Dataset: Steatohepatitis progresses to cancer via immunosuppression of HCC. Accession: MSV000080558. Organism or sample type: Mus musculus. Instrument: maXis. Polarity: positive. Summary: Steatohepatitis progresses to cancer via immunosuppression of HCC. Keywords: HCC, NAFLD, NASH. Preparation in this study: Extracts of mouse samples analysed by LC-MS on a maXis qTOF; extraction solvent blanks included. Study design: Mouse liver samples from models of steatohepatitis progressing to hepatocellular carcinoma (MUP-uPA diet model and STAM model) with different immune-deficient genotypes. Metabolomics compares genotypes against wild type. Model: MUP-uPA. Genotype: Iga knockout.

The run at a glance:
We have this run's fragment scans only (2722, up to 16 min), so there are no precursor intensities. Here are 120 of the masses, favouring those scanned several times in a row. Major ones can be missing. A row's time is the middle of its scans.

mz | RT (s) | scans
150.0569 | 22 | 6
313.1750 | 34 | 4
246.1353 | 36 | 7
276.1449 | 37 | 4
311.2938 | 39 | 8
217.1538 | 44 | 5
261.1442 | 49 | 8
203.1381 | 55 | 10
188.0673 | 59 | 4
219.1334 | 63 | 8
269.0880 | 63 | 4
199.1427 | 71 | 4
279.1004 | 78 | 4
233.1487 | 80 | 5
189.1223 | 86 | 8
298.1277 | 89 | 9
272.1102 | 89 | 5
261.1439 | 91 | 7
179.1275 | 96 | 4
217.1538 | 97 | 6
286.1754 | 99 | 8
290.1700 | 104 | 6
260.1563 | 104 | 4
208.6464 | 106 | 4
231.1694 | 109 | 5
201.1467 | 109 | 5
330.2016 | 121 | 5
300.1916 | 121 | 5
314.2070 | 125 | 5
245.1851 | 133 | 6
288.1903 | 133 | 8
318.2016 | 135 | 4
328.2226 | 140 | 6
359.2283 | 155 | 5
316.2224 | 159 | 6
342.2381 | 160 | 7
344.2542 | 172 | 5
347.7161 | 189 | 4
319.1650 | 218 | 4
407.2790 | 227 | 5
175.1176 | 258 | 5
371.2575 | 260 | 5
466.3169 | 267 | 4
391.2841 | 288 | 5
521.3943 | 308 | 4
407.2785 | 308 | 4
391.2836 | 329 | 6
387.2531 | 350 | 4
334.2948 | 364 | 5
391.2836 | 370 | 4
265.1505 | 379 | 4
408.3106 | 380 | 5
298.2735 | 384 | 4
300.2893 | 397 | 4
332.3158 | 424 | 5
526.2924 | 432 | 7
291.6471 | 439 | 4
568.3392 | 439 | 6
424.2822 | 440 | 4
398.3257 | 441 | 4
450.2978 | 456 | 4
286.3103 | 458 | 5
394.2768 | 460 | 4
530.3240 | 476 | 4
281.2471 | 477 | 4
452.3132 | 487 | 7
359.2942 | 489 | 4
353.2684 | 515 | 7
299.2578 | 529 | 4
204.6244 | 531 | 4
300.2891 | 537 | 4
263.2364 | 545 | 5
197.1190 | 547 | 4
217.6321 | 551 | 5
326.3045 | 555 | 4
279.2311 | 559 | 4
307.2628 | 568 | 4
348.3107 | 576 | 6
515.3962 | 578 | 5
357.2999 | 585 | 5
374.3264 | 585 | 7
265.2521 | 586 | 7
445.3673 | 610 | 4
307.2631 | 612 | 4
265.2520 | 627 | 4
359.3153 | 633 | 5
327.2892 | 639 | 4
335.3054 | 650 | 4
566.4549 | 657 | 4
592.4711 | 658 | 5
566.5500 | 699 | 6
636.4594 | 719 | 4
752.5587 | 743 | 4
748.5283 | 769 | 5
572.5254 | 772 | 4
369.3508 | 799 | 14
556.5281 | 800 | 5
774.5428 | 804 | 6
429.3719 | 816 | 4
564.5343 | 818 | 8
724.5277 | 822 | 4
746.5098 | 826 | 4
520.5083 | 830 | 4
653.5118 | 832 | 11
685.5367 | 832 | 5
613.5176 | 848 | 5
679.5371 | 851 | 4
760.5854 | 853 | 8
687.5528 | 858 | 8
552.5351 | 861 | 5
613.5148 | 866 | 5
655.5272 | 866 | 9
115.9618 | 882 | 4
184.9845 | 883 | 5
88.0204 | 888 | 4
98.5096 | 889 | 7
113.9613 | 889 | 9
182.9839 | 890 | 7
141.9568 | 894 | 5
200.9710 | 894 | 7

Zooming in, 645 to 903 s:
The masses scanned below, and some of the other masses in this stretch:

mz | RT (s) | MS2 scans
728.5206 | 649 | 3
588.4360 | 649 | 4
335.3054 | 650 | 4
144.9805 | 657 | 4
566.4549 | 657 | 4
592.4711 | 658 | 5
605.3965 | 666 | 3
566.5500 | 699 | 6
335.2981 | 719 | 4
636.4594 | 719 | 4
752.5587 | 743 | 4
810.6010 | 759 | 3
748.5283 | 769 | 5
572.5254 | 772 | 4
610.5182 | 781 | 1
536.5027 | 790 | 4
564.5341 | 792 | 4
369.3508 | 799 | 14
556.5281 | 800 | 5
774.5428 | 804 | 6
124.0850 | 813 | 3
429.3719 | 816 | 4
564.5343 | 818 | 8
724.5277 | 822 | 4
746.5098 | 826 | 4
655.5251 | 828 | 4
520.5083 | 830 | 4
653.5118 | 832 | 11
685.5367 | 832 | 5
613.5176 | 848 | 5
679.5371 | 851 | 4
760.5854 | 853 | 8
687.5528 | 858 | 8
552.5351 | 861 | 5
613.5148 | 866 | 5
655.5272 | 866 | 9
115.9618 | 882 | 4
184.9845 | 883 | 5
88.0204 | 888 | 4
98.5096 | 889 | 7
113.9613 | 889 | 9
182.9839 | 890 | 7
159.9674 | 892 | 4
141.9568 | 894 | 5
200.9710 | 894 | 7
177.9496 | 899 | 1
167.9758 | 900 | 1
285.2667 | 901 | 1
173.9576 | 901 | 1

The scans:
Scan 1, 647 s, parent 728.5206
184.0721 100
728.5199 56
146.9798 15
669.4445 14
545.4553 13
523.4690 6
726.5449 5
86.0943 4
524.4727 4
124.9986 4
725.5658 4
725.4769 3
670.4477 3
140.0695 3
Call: Ion formula probably C38H76NNaO8P+.
Fragment ions:
  545.4553 = C35H61O4+
  669.4445 = C35H67NaO8P+ loss of C3H9N
  728.5199 = C38H76NNaO8P+ precursor

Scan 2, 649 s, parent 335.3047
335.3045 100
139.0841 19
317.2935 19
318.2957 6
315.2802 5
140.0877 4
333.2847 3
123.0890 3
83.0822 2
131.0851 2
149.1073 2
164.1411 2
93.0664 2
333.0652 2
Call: Ion formula probably C21H39N2O+. A better scan would help confirm this.

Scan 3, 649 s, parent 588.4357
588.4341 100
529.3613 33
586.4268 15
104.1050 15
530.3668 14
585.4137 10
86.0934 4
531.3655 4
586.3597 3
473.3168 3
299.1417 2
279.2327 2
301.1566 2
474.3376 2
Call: Tentatively the lipid LPC O-22:0 (C30H64NO6P, [M+Na]+).

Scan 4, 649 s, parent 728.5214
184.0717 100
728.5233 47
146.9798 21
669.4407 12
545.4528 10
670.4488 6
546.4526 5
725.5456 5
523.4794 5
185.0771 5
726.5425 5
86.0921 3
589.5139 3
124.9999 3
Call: Likely formula C40H74NO8P ([M+H]+, ion C40H75NO8P+). Class: Glycerophospholipids. A better scan would help confirm this.
Fragment ions:
  184.0717 = C5H15NO4P+
  545.4528 = C35H61O4+
  546.4526 = C34H60NO4+
  728.5233 = C40H75NO8P+ precursor

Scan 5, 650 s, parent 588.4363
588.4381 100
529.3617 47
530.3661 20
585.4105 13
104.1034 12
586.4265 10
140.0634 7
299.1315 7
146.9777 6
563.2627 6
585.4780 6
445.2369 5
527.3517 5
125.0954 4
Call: Tentatively the lipid LPC O-22:0 (C30H64NO6P, [M+Na]+).

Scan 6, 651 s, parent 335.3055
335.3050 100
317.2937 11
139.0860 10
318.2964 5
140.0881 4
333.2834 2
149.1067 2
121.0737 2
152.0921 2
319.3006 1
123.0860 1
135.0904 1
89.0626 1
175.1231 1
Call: Ion formula probably C21H39N2O+.
Fragment ions:
  135.0904 = C8H11N2+
  139.0860 = C7H11N2O+
  149.1067 = C9H13N2+
  175.1231 = C11H15N2+
  317.2937 = C21H37N2+ loss of H2O
  335.3050 = C21H39N2O+ precursor

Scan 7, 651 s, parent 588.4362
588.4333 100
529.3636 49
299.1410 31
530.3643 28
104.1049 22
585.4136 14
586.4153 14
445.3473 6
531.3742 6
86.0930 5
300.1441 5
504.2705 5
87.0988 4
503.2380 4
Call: Probably LPC O-22:0, C30H64NO6P, as [M+Na]+.

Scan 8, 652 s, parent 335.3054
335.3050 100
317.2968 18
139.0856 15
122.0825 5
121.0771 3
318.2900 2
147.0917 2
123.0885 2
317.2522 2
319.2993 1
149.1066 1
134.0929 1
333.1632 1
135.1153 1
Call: Ion formula probably C21H39N2O+. A better scan would help confirm this.

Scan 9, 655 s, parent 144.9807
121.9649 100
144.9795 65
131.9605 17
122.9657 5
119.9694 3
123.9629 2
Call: Reads as inorganic or metal-containing ion.

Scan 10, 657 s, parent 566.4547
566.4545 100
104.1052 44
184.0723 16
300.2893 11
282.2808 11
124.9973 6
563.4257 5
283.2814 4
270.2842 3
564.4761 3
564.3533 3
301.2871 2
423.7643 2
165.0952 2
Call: Composition C30H65NO6P+; not identified further. A better scan would help confirm this.

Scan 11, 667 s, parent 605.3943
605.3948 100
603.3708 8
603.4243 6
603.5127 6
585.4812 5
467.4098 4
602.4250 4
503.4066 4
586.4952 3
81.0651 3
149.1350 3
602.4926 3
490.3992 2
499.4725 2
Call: No formula scored well. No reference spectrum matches.

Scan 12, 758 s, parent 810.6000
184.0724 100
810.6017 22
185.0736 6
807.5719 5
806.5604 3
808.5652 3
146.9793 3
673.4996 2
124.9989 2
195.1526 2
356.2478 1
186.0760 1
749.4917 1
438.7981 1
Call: Likely formula C46H84NO8P ([M+H]+, ion C46H85NO8P+). Class: Glycerophospholipids.
Fragment ions:
  184.0724 = C5H15NO4P+
  810.6017 = C46H85NO8P+ precursor

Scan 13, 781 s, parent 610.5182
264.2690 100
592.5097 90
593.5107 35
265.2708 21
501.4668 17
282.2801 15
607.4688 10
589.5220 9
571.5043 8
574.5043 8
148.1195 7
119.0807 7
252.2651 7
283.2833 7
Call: Probably Cer 40:7;O2, C40H67NO3, as [M+H]+.
Fragment ions:
  264.2690 = C18H34N+
  501.4668 = C34H61O2+
  571.5043 = C38H67O3+ loss of C2HN
  592.5097 = C40H66NO2+ loss of H2O

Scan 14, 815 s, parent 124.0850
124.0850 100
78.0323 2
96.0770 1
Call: Ion formula probably C4H11N3Na+. A better scan would help confirm this.

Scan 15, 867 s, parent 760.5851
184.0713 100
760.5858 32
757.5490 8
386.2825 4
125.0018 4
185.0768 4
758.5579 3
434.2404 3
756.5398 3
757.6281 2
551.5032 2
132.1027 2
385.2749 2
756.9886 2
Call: PC 34:1, C42H82NO8P, [M+H]+; phosphatidylcholine by its class-specific fragments.
Fragment ions:
  760.5858 = C42H83NO8P+ precursor

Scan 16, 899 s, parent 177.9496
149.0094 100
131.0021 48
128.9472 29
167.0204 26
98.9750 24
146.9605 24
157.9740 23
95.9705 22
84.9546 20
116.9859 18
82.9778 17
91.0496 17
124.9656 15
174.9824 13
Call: Reads as inorganic or metal-containing ion.

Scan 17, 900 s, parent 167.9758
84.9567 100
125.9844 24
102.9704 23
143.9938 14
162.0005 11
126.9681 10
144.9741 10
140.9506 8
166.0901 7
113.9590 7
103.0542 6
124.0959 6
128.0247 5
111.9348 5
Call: Reads as inorganic or metal-containing ion. A better scan would help confirm this.

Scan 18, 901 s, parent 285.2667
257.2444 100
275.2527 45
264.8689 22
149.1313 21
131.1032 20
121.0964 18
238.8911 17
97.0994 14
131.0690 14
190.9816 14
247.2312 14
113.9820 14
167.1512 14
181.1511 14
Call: No formula scored well. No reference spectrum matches.

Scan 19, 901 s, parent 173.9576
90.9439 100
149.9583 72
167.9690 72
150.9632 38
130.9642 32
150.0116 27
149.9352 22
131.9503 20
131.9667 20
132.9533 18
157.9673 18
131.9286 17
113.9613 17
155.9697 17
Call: Reads as inorganic or metal-containing ion.

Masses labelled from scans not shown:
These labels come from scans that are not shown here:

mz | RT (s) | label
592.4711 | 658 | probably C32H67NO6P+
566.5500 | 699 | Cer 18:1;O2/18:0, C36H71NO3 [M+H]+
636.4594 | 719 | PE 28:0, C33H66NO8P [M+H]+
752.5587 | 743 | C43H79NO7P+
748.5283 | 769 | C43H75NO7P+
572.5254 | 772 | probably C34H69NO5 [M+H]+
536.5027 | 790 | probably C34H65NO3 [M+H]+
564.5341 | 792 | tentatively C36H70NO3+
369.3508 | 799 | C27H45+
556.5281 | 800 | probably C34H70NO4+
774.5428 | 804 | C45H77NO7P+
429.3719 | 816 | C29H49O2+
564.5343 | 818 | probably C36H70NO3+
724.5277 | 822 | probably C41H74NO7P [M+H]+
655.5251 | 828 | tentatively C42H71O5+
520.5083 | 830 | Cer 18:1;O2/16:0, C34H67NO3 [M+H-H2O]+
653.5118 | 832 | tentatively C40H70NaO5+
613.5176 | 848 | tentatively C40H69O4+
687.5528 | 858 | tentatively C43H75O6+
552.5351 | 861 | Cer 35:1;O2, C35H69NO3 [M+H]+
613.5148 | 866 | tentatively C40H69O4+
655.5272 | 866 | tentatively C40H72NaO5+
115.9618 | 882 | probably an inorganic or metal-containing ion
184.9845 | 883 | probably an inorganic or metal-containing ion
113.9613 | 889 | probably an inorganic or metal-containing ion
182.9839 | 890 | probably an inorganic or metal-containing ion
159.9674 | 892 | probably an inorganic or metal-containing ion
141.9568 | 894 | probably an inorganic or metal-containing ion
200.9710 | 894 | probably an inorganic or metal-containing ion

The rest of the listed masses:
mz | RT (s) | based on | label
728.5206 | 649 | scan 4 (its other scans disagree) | probably C40H74NO8P [M+H]+
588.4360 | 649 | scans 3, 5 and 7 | likely LPC O-22:0, C30H64NO6P [M+Na]+
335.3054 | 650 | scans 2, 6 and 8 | tentatively C21H39N2O+
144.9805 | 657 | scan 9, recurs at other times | probably an inorganic or metal-containing ion (perhaps background, or a peak's tail)
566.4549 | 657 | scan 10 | probably C30H65NO6P+
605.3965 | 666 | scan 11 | no label
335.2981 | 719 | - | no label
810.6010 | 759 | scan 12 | probably C46H84NO8P [M+H]+
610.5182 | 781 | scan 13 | likely Cer 40:7;O2, C40H67NO3 [M+H]+
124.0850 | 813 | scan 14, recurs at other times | tentatively C4H11N3Na+ (perhaps background, or a peak's tail)
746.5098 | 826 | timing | probably [M+Na]+ of the molecule that gives 724.5277 (C41H74NO7P)
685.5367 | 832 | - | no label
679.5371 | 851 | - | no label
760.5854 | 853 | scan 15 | PC 34:1, C42H82NO8P [M+H]+
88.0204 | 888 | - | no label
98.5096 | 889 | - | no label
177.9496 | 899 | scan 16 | probably an inorganic or metal-containing ion
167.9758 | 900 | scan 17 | probably an inorganic or metal-containing ion
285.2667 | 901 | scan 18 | no label
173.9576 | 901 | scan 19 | probably an inorganic or metal-containing ion

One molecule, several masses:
- At 822 s, 2 masses probably come from one molecule, C41H74NO7P: 724.5277 [M+H]+ and 746.5098 [M+Na]+.